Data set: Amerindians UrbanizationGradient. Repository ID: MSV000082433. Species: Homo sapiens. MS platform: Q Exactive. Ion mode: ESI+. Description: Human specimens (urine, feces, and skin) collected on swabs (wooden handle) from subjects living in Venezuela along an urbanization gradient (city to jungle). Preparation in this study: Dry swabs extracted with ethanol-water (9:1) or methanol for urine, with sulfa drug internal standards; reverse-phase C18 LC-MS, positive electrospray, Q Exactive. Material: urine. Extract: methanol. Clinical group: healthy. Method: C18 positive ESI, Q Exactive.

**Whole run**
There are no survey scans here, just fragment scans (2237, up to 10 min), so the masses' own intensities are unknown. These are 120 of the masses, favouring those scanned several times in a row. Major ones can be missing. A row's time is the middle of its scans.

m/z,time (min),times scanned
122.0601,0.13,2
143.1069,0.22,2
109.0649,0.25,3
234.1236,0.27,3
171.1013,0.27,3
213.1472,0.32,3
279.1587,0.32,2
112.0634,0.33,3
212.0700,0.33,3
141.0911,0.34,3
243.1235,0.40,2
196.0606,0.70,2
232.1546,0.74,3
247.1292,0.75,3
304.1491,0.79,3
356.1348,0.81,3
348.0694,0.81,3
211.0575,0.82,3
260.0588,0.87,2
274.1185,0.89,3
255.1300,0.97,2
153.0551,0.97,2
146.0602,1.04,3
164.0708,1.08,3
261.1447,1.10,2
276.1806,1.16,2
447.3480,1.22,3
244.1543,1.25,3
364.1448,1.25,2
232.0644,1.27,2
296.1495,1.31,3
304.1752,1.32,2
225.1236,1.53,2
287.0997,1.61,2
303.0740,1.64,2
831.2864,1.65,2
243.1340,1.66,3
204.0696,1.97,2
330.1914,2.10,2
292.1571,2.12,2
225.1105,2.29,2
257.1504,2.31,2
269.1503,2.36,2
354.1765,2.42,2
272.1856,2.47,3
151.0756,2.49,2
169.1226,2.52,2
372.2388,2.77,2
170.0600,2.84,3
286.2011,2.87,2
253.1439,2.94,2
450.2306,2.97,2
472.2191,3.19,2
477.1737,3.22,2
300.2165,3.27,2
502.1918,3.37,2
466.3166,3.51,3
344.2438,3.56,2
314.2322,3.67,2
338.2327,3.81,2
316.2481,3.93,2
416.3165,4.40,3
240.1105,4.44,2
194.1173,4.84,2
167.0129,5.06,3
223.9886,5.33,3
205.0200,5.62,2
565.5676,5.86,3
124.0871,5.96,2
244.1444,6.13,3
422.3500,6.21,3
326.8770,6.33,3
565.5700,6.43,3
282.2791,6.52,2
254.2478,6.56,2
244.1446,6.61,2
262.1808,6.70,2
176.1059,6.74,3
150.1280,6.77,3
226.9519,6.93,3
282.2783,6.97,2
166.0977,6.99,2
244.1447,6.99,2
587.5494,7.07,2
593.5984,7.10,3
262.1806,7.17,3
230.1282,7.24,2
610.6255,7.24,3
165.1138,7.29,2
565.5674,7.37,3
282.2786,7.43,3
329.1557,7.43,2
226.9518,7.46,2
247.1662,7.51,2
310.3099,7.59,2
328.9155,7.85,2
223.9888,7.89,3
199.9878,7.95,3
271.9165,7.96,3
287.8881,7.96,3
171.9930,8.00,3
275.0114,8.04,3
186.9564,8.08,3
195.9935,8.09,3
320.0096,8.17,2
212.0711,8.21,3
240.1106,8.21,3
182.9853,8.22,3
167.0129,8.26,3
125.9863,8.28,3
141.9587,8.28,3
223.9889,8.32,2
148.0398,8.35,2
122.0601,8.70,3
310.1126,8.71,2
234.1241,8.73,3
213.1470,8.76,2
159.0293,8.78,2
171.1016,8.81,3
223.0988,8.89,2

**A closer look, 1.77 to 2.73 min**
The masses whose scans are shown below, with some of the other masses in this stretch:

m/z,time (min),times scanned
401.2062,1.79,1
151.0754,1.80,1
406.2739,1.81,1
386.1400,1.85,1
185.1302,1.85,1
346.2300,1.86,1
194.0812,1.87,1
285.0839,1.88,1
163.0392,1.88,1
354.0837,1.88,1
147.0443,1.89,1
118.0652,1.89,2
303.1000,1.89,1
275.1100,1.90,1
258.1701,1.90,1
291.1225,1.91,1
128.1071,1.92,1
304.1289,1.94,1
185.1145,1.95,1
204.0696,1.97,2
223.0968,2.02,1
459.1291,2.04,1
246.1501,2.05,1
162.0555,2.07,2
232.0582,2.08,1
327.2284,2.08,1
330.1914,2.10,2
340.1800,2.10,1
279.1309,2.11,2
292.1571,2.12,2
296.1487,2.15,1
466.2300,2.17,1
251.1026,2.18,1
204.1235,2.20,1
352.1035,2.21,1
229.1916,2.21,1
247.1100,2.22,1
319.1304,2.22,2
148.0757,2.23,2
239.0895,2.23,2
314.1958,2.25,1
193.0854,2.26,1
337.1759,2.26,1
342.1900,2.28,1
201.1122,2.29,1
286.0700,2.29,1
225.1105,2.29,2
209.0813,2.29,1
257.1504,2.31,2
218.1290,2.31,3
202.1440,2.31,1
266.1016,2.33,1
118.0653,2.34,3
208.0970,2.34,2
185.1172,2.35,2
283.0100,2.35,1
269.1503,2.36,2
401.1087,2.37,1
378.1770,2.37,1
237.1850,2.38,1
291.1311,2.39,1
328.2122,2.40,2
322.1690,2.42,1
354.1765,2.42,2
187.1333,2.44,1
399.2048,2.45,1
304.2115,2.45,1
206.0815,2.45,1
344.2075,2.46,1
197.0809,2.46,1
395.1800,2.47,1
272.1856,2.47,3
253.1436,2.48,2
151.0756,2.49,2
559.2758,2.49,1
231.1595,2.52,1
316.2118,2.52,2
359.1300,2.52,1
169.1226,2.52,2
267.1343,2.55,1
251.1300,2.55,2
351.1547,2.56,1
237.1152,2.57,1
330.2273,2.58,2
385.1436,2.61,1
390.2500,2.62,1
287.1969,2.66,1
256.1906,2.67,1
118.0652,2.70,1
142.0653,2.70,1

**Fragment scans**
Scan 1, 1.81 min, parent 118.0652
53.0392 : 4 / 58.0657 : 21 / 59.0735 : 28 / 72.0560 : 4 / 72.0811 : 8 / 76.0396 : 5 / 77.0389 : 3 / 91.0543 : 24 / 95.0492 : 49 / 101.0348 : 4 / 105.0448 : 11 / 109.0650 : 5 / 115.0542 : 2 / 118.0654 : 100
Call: Ion formula C8H8N+; adduct and structure open.

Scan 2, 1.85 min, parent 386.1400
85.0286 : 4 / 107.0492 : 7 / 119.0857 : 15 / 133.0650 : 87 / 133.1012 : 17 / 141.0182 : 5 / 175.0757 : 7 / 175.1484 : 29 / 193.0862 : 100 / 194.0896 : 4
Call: By mass alone: 133.1012 C10H13+, 119.0857 C9H11+. Tentative formulas, best first: C21H21FNO5+, score 0.22. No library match.

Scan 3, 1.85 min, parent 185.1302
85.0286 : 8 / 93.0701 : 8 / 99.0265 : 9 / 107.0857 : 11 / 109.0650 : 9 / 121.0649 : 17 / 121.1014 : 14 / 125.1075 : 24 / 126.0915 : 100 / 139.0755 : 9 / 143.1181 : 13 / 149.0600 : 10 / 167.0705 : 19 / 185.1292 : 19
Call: By mass alone: 125.1075 C7H13N2+, 121.1014 C9H13+, 107.0857 C8H11+, 93.0701 C7H9+, 85.0286 C4H5O2+. No formula scored well. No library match.

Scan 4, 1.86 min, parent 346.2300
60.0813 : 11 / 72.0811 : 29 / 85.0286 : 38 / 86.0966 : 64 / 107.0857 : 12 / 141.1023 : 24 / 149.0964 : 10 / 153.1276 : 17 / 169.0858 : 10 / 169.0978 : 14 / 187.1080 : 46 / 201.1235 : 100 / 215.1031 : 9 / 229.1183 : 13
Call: By mass alone: 107.0857 C8H11+, 86.0966 C5H12N+, 85.0286 C4H5O2+, 72.0811 C4H10N+, 60.0813 C3H10N+. Often a marker: 86.0966 (leucine or isoleucine immonium), 85.0286 (the acylcarnitine marker); isomers are possible. No formula scored well. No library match.

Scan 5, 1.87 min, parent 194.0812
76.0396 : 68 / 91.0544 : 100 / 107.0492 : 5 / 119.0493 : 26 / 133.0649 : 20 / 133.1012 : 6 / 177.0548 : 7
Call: [M+H]+ of C10H11NO3, probably Phenylacetylglycine, O=C(O)CNC(=O)Cc1ccccc1. Likely class: Carboxylic acids and derivatives.
Annotated peaks:
- 76.0396: C2H6NO2+ (loss of C8H6O)
- 91.0544: C7H7+ benzyl/tropylium
- 107.0492: C7H7O+ (loss of C3H5NO2)
- 119.0493: C8H7O+ (*C(=O)Cc1ccccc1)
- 133.0649: C9H9O+ (loss of CH3NO2)
- 177.0548: C10H9O3+ (loss of NH3)
Structure candidates for C10H11NO3 [M+H]+, most likely first:
- Phenylacetylglycine, O=C(O)CNC(=O)Cc1ccccc1: 88%
- something else: 12%

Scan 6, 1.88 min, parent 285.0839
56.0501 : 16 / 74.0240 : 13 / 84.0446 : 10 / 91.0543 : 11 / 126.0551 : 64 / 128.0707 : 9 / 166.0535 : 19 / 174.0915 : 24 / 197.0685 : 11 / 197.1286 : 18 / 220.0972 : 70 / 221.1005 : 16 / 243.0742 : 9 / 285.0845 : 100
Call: Reads as metal adduct ion.

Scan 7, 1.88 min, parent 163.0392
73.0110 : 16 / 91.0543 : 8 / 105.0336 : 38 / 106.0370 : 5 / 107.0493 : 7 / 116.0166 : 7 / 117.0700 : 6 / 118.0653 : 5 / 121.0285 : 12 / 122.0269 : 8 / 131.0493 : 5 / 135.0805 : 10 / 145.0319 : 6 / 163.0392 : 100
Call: Likely formula C9H6O3 ([M+H]+, ion C9H7O3+).

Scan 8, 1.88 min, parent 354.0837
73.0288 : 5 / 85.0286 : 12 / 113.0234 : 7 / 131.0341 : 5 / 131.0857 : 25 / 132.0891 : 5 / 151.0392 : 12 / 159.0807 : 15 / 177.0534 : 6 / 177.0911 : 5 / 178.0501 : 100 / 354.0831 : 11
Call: Likely formula C15H15NO9 ([M+H]+, ion C15H16NO9+). Likely class: Organooxygen compounds.
Annotated peaks:
- 73.0288: C3H5O2+
- 85.0286: C4H5O2+
- 113.0234: C5H5O3+
- 131.0341: C5H7O4+
- 131.0857: C10H11+
- 151.0392: C8H7O3+
- 159.0807: C11H11O+ (loss of C4H5NO8)
- 177.0911: C11H13O2+ (loss of C4H3NO7)
- 178.0501: C9H8NO3+ (loss of C6H8O6)
- 354.0831: precursor

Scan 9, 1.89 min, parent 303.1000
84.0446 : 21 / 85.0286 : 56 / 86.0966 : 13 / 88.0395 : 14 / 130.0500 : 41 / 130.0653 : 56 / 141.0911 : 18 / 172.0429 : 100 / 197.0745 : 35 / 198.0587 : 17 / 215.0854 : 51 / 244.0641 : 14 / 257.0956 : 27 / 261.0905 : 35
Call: Likely formula C12H18N2O5S ([M+H]+, ion C12H19N2O5S+). Likely class: Carboxylic acids and derivatives.
Annotated peaks:
- 84.0446: C4H6NO+
- 85.0286: C4H5O2+
- 86.0966: C5H12N+
- 88.0395: C3H6NO2+
- 130.0500: C5H8NO3+ (loss of C7H11NO2S)
- 130.0653: C9H8N+
- 141.0911: C8H13O2+ (loss of C4H6N2O3S)
- 172.0429: C7H10NO2S+ (loss of C5H9NO3)
- 197.0745: C9H13N2OS+ (loss of C3H6O4)
- 198.0587: C9H12NO2S+ (loss of C3H7NO3)
- 215.0854: C9H15N2O2S+ (loss of C3H4O3)
- 244.0641: C10H14NO4S+ (loss of C2H5NO)
- 257.0956: C11H17N2O3S+ (loss of CH2O2)
- 261.0905: C10H17N2O4S+ (loss of C2H2O)

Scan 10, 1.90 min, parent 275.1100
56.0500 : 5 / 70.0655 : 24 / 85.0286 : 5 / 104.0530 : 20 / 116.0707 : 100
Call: By mass alone: 116.0707 C5H10NO2+, 70.0655 C4H8N+, 56.0500 C3H6N+. Often a marker: 70.0655 (proline immonium); isomers are possible. No formula scored well. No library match.

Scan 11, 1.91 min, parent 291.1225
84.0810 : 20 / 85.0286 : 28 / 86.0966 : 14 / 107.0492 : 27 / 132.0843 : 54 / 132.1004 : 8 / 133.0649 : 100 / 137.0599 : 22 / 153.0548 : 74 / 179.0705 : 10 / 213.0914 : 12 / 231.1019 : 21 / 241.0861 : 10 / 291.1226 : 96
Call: Mass differences fit C2H4O2 to 231.1019. By mass alone: 86.0966 C5H12N+, 85.0286 C4H5O2+, 84.0810 C5H10N+. Often a marker: 84.0810 (lysine or pipecolate immonium); isomers are possible. No formula scored well. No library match.

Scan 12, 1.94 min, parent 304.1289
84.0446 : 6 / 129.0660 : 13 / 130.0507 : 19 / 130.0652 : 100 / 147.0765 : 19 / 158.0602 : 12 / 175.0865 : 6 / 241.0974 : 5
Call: [M+H]+ of C15H17N3O4, probably indol-3-ylacetylglutamine, NC(=O)CCC(NC(=O)Cc1c[nH]c2ccccc12)C(=O)O.
Annotated peaks:
- 84.0446: C4H6NO+
- 129.0660: C5H9N2O2+ (loss of C10H9NO2)
- 130.0507: C5H8NO3+ (*C(CCC(N)=O)C(=O)O)
- 130.0652: C9H8N+ indolylmethyl (quinolinium)
- 147.0765: C5H11N2O3+ (*NC(CCC(N)=O)C(=O)O)
- 158.0602: C10H8NO+ (*C(=O)Cc1c[nH]c2ccccc12)
- 175.0865: C10H11N2O+ (*NC(=O)Cc1c[nH]c2ccccc12)
- 241.0974: C14H13N2O2+ (loss of CH5NO2)
Structure candidates for C15H17N3O4 [M+H]+, most likely first:
- indol-3-ylacetylglutamine, NC(=O)CCC(NC(=O)Cc1c[nH]c2ccccc12)C(=O)O: 72%
- something else: 28%

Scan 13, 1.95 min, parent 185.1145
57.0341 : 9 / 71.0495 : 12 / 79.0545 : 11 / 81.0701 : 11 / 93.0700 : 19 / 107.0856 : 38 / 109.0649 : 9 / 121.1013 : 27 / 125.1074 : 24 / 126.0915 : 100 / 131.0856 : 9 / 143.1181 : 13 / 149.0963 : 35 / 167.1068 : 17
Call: Ion formula C10H17O3+; adduct and structure open.
Annotated peaks:
- 57.0341: C3H5O+ (loss of C7H12O2)
- 71.0495: C4H7O+ (loss of C6H10O2)
- 79.0545: C6H7+ (loss of C4H10O3)
- 81.0701: C6H9+ (loss of C4H8O3)
- 93.0700: C7H9+ (loss of C3H8O3)
- 107.0856: C8H11+ (loss of C2H6O3)
- 109.0649: C7H9O+ (loss of C3H8O2)
- 121.1013: C9H13+ (loss of CH2O2 + H2O)
- 131.0856: C10H11+ (loss of 3 H2O)
- 149.0963: C10H13O+ (loss of 2 H2O)
- 167.1068: C10H15O2+ (loss of H2O)

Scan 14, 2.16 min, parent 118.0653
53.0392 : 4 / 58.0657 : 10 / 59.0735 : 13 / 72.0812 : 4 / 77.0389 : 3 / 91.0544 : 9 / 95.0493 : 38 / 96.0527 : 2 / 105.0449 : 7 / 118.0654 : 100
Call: Ion formula C8H8N+; adduct and structure open.

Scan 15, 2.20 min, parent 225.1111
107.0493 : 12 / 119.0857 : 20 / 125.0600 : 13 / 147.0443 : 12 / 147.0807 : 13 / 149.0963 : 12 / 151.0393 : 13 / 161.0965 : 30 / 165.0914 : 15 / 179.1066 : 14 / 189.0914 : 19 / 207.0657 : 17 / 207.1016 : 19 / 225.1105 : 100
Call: Mass differences fit H2O to 207.1016, CH2O2 to 179.1066. Tentative formulas, best first: C12H17O4+, score 0.85. Top candidate: [M+H]+ of C12H16O4. Under C12H17O4+: assigned ions: 207.1016 C12H15O3+, 189.0914 C12H13O2+, 179.1066 C11H15O2+, 165.0914 C10H13O2+, 161.0965 C11H13O+, 151.0393 C8H7O3+, 149.0963 C10H13O+, 147.0807 C10H11O+, 147.0443 C9H7O2+, 125.0600 C7H9O2+, 119.0857 C9H11+, 107.0493 C7H7O+. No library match.

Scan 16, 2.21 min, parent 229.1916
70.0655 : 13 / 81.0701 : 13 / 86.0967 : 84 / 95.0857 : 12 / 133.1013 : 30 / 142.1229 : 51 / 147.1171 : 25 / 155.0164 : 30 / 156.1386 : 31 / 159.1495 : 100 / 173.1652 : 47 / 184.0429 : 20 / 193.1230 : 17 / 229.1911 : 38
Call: Likely formula C12H24N2O2 ([M+H]+, ion C12H25N2O2+).
Annotated peaks:
- 70.0655: C4H8N+ (loss of C8H17NO2)
- 81.0701: C6H9+ (loss of C6H16N2O2)
- 86.0967: C5H12N+ (loss of C7H13NO2)
- 95.0857: C7H11+ (loss of C5H14N2O2)
- 133.1013: C10H13+
- 142.1229: C8H16NO+ (loss of C4H9NO)
- 147.1171: C11H15+
- 156.1386: C9H18NO+ (loss of C3H7NO)
- 159.1495: C8H19N2O+ (loss of C4H6O)
- 173.1652: C9H21N2O+ (loss of C3H4O)
- 229.1911: precursor

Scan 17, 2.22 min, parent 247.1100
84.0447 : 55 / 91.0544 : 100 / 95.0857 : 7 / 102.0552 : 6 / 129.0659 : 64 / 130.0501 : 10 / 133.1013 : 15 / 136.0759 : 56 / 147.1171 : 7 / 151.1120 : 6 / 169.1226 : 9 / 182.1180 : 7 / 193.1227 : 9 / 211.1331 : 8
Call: Likely formula C13H14N2O3 ([M+H]+, ion C13H15N2O3+).
Annotated peaks:
- 84.0447: C4H6NO+ (loss of C9H9NO2)
- 91.0544: C7H7+ (loss of C6H8N2O3)
- 95.0857: C7H11+ (loss of C6H4N2O3)
- 102.0552: C4H8NO2+ (loss of C9H7NO)
- 129.0659: C5H9N2O2+ (loss of C8H6O)
- 130.0501: C5H8NO3+ (loss of C8H7N)
- 133.1013: C10H13+ (loss of C3H2N2O3)
- 136.0759: C8H10NO+ (loss of C5H5NO2)
- 147.1171: C11H15+ (loss of C2N2O3)
- 151.1120: C10H15O+ (loss of C3N2O2)

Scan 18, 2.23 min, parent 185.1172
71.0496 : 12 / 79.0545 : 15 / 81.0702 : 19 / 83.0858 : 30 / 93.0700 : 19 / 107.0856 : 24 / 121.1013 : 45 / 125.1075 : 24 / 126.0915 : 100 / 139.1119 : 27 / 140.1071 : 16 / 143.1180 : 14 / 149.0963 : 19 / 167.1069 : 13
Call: Likely formula C10H16O3 ([M+H]+, ion C10H17O3+).
Annotated peaks:
- 71.0496: C4H7O+ (loss of C6H10O2)
- 79.0545: C6H7+ (loss of C4H10O3)
- 81.0702: C6H9+ (loss of C4H8O3)
- 83.0858: C6H11+ (loss of C4H6O3)
- 93.0700: C7H9+ (loss of C3H8O3)
- 107.0856: C8H11+ (loss of C2H6O3)
- 121.1013: C9H13+ (loss of CH2O2 + H2O)
- 139.1119: C9H15O+ (loss of CH2O2)
- 149.0963: C10H13O+ (loss of 2 H2O)
- 167.1069: C10H15O2+ (loss of H2O)

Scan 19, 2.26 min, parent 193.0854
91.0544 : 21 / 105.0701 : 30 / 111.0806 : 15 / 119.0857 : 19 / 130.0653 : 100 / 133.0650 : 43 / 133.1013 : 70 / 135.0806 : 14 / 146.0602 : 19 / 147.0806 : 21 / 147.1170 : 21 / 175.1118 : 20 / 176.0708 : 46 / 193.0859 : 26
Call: Ion formula C11H13O3+; adduct and structure open.
Annotated peaks:
- 91.0544: C7H7+ (loss of C4H6O3)
- 105.0701: C8H9+ (loss of C3H4O3)
- 111.0806: C7H11O+ (loss of C4H2O2)
- 119.0857: C9H11+ (loss of C2H2O3)
- 133.0650: C9H9O+ (loss of C2H4O2)
- 135.0806: C9H11O+ (loss of C2H2O2)
- 147.0806: C10H11O+ (loss of CH2O2)
- 193.0859: precursor

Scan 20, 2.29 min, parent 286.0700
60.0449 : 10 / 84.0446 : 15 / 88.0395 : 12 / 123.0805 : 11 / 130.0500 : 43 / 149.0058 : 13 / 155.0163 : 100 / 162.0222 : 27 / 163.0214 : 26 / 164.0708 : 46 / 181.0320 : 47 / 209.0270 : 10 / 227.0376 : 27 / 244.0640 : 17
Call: By mass alone: 130.0500 C5H8NO3+, 88.0395 C3H6NO2+, 84.0446 C4H6NO+, 60.0449 C2H6NO+. Often a marker: 84.0446 (glutamate or glutamine fragment); isomers are possible. No formula scored well. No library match.

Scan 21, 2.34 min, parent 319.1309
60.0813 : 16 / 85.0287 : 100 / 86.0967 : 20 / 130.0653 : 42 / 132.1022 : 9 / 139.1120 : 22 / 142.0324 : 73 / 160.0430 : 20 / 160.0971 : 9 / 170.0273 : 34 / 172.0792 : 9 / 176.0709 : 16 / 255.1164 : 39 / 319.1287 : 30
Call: By mass alone: 130.0653 C9H8N+, 86.0967 C5H12N+, 85.0287 C4H5O2+, 60.0813 C3H10N+. Often a marker: 130.0653 (indole methylene), 86.0967 (leucine or isoleucine immonium), 85.0287 (the acylcarnitine marker); isomers are possible. Tentative formulas, best first: C13H23N2O5S+, score 0.23. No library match.

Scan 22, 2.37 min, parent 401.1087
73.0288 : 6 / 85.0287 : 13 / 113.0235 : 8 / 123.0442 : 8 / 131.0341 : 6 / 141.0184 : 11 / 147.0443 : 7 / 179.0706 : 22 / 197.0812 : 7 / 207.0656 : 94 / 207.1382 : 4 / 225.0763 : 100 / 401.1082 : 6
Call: Likely formula C17H20O11 ([M+H]+, ion C17H21O11+).
Annotated peaks:
- 73.0288: C3H5O2+
- 85.0287: C4H5O2+
- 113.0235: C5H5O3+
- 123.0442: C7H7O2+
- 131.0341: C5H7O4+
- 141.0184: C6H5O4+
- 147.0443: C9H7O2+
- 179.0706: C10H11O3+
- 197.0812: C10H13O4+
- 207.0656: C11H11O4+ (loss of C6H10O7)
- 207.1382: C13H19O2+ (loss of C4H2O9)
- 225.0763: C11H13O5+ (loss of C6H8O6)
- 401.1082: precursor

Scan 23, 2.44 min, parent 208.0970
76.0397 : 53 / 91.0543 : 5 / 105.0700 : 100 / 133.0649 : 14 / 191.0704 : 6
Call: Phenylpropionylglycine, C11H13NO3, [M+H]+, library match (level 2). SMILES O=C(O)CNC(=O)CCc1ccccc1.
Annotated peaks:
- 76.0397: C2H6NO2+ (loss of C9H8O)
- 91.0543: C7H7+ benzyl/tropylium
- 105.0700: C8H9+ (*CCc1ccccc1)
- 133.0649: C9H9O+ (*C(=O)CCc1ccccc1)

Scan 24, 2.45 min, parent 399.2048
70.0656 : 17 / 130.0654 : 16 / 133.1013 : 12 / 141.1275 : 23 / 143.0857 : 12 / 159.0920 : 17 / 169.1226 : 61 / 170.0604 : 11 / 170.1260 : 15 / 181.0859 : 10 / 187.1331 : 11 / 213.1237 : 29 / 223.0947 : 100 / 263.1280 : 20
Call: Ion formula probably C16H32NO10+. The selected precursor is its M+1 isotope peak.

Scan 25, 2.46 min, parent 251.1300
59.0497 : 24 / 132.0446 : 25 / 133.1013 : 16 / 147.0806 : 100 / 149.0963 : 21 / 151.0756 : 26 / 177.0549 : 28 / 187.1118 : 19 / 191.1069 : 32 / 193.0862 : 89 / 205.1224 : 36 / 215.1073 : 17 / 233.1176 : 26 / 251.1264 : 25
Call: By mass alone: 133.1013 C10H13+, 59.0497 C3H7O+. No formula scored well. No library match.

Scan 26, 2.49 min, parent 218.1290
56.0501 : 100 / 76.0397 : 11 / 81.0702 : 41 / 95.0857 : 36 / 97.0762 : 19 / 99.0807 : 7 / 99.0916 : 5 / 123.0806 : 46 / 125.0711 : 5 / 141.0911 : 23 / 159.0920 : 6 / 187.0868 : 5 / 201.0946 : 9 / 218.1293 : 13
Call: [M+H]+ of C12H15N3O, probably Noramidopyrine, CNc1c(C)n(C)n(-c2ccccc2)c1=O. This scan alone may not settle the call.
Annotated peaks:
- 56.0501: C3H6N+ (loss of C9H10N2O)
- 81.0702: C6H9+ (loss of C6H7N3O)
- 95.0857: C7H11+ (loss of C5H5N3O)
- 97.0762: C5H9N2+ (loss of C7H7NO)
- 99.0807: C6H11O+ (loss of C6H5N3)
- 99.0916: C5H11N2+ (loss of C7H5NO)
- 123.0806: C8H11O+ (loss of C4H5N3)
- 125.0711: C6H9N2O+ (loss of C6H7N)
- 159.0920: C10H11N2+ (loss of C2H5NO)
- 187.0868: C11H11N2O+ (loss of CH5N)
- 218.1293: precursor
Structure candidates for C12H15N3O [M+H]+, most likely first:
- Noramidopyrine, CNc1c(C)n(C)n(-c2ccccc2)c1=O: 71%
- something else: 29%

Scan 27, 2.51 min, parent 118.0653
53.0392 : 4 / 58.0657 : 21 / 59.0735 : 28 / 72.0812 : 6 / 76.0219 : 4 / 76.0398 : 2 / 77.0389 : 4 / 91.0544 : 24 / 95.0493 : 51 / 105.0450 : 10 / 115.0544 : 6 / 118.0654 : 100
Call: Ion formula C8H8N+; adduct and structure open. May be an in-source fragment.

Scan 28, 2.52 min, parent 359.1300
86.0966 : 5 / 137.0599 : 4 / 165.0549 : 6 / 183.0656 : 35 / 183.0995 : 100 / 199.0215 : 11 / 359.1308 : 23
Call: Likely formula C14H24O9 ([M+Na]+, ion C14H24NaO9+).
Annotated peaks:
- 137.0599: C8H9O2+
- 165.0549: C9H9O3+
- 183.0656: C9H11O4+
- 183.0995: C8H16NaO3+ (loss of C6H8O6)
- 199.0215: C6H8NaO6+ (loss of C8H16O3)
- 359.1308: precursor

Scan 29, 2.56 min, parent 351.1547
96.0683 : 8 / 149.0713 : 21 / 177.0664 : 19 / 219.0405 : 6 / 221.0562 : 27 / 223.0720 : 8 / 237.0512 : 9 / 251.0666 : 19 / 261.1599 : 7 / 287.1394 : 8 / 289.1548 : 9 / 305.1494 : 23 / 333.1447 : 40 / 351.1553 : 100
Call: Ion formula C17H23N2O6+; adduct and structure open.
Annotated peaks:
- 149.0713: C8H9N2O+
- 177.0664: C9H9N2O2+ (loss of C8H14O4)
- 219.0405: C10H7N2O4+ (loss of C7H16O2)
- 221.0562: C10H9N2O4+ (loss of C7H14O2)
- 223.0720: C10H11N2O4+ (loss of C7H12O2)
- 237.0512: C10H9N2O5+ (loss of C7H14O)
- 251.0666: C11H11N2O5+ (loss of C6H12O)
- 261.1599: C15H21N2O2+ (loss of C2H2O4)
- 287.1394: C16H19N2O3+ (loss of CH2O2 + H2O)
- 289.1548: C16H21N2O3+ (loss of CH2O3)
- 305.1494: C16H21N2O4+ (loss of CH2O2)
- 333.1447: C17H21N2O5+ (loss of H2O)
- 351.1553: precursor

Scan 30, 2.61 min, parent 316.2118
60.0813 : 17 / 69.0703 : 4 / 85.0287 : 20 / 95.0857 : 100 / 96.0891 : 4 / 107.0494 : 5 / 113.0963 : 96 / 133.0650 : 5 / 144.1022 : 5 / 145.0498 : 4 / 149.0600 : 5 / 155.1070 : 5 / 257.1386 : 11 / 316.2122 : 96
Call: Likely formula C16H29NO5 ([M+H]+, ion C16H30NO5+).
Annotated peaks:
- 60.0813: C3H10N+
- 69.0703: C5H9+
- 85.0287: C4H5O2+
- 95.0857: C7H11+
- 107.0494: C7H7O+
- 113.0963: C7H13O+
- 133.0650: C9H9O+
- 144.1022: C7H14NO2+ (loss of C9H16O3)
- 145.0498: C6H9O4+ (loss of C10H21NO)
- 149.0600: C9H9O2+
- 155.1070: C9H15O2+ (loss of C7H15NO3)
- 257.1386: C13H21O5+ (loss of C3H9N)
- 316.2122: precursor

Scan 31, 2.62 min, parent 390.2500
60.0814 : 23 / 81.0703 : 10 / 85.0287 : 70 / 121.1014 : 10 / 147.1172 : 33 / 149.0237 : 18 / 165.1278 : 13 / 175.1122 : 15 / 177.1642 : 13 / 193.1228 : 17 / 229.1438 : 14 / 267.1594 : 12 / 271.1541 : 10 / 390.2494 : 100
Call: Likely formula C19H35NO7 ([M+H]+, ion C19H36NO7+).
Annotated peaks:
- 60.0814: C3H10N+
- 81.0703: C6H9+
- 85.0287: C4H5O2+
- 121.1014: C9H13+
- 147.1172: C11H15+
- 149.0237: C8H5O3+
- 165.1278: C11H17O+
- 175.1122: C12H15O+
- 177.1642: C13H21+
- 193.1228: C12H17O2+
- 229.1438: C12H21O4+ (loss of C7H15NO3)
- 271.1541: C14H23O5+ (loss of C5H13NO2)
- 390.2494: precursor

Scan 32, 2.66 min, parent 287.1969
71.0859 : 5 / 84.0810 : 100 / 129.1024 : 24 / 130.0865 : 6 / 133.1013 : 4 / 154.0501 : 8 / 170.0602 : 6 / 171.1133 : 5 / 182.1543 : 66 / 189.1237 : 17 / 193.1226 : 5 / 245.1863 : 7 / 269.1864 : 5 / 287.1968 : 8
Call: Likely formula C14H26N2O4 ([M+H]+, ion C14H27N2O4+). Likely class: Carboxylic acids and derivatives.
Annotated peaks:
- 71.0859: C5H11+
- 84.0810: C5H10N+
- 129.1024: C6H13N2O+ (loss of C8H14O3)
- 130.0865: C6H12NO2+ (loss of C8H15NO2)
- 133.1013: C10H13+
- 154.0501: C7H8NO3+
- 171.1133: C8H15N2O2+ (loss of C6H12O2)
- 182.1543: C11H20NO+ (loss of C3H7NO3)
- 189.1237: C8H17N2O3+ (loss of C6H10O)
- 193.1226: C12H17O2+
- 245.1863: C12H25N2O3+ (loss of C2H2O)
- 269.1864: C14H25N2O3+ (loss of H2O)
- 287.1968: precursor
Structure candidates for C14H26N2O4 [M+H]+, most likely first:
- CCCCCC(=O)NCCCCC(NC(C)=O)C(=O)O (in silico): 22%
- something else: 78%

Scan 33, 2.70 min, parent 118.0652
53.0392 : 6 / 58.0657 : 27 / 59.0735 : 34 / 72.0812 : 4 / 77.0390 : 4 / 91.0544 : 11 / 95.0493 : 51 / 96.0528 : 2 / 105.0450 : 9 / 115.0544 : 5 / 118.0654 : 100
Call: Ion formula C8H8N+; adduct and structure open.

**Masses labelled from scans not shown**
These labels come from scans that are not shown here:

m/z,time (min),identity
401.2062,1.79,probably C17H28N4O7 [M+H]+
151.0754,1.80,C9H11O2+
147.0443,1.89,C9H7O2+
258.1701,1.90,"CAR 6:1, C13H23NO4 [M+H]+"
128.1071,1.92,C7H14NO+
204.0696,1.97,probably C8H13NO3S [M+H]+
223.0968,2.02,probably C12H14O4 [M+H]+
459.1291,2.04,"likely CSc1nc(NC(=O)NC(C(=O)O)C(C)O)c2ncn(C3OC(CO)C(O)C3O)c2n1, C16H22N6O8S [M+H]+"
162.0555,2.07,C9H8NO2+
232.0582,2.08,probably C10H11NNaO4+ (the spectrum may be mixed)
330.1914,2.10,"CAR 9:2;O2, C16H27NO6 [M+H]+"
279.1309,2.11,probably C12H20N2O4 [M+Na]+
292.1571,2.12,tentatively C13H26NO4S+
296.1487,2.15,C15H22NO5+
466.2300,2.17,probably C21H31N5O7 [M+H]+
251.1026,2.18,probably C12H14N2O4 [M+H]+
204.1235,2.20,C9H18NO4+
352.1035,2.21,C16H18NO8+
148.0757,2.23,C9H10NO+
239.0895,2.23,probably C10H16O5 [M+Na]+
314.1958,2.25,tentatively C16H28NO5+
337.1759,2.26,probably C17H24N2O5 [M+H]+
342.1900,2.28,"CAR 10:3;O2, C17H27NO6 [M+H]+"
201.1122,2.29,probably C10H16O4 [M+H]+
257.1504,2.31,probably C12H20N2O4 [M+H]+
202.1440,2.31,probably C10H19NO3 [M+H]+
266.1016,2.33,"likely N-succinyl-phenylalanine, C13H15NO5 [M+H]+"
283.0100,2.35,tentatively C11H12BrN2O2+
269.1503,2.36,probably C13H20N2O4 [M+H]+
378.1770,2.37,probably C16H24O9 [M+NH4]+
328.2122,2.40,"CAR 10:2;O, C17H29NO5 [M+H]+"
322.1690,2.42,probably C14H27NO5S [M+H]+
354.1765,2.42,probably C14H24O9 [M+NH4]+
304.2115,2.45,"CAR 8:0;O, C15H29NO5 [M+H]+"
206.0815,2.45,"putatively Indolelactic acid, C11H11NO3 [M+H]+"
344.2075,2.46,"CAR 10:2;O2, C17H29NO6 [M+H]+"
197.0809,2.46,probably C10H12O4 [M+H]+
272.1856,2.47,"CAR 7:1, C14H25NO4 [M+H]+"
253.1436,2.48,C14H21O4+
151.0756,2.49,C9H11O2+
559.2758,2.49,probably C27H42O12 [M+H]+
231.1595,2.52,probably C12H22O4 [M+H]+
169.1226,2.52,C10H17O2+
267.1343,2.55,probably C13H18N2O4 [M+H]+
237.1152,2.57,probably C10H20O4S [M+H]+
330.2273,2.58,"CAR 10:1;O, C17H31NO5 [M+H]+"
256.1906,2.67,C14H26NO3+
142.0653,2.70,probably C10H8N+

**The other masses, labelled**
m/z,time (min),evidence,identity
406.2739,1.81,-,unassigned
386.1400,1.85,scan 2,unassigned
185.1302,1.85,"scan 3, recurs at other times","unassigned (perhaps background, or a peak's tail)"
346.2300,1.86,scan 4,unassigned
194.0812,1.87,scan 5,"likely Phenylacetylglycine, C10H11NO3 [M+H]+"
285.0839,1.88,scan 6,probably a metal adduct ion
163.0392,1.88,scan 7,probably C9H6O3 [M+H]+
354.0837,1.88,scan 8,probably C15H15NO9 [M+H]+
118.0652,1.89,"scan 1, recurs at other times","probably C8H8N+ (perhaps background, or a peak's tail)"
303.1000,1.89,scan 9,probably C12H18N2O5S [M+H]+
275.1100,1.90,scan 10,unassigned
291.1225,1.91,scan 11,unassigned
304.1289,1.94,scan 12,"likely indol-3-ylacetylglutamine, C15H17N3O4 [M+H]+"
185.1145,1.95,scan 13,C10H17O3+
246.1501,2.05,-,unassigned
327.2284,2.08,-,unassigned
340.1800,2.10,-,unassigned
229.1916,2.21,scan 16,probably C12H24N2O2 [M+H]+
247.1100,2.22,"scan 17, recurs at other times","probably C13H14N2O3 [M+H]+ (perhaps background, or a peak's tail)"
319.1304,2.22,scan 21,unassigned
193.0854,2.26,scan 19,C11H13O3+
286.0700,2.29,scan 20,unassigned
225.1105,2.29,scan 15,unassigned
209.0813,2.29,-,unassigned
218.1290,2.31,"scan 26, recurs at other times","likely Noramidopyrine, C12H15N3O [M+H]+ (perhaps background, or a peak's tail)"
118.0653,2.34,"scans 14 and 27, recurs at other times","probably C8H8N+ (perhaps background, or a peak's tail)"
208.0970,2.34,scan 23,"putatively Phenylpropionylglycine, C11H13NO3 [M+H]+"
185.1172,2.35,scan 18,probably C10H16O3 [M+H]+
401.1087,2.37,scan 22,probably C17H20O11 [M+H]+
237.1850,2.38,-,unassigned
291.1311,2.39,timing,probably [M+Na]+ of the molecule that gives 269.1503 (C13H20N2O4)
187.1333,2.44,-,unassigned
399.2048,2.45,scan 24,perhaps an isotope peak of C16H32NO10+
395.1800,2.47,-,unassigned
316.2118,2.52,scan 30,probably C16H29NO5 [M+H]+
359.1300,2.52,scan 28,probably C14H24O9 [M+Na]+
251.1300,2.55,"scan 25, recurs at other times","unassigned (perhaps background, or a peak's tail)"
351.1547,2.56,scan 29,C17H23N2O6+
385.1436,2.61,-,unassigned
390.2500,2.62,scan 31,probably C19H35NO7 [M+H]+
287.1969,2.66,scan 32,probably C14H26N2O4 [M+H]+
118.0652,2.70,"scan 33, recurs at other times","probably C8H8N+ (perhaps background, or a peak's tail)"

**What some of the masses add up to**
- At 2.36 min, 2 masses probably come from one molecule, C13H20N2O4: 269.1503 [M+H]+ and 291.1311 [M+Na]+.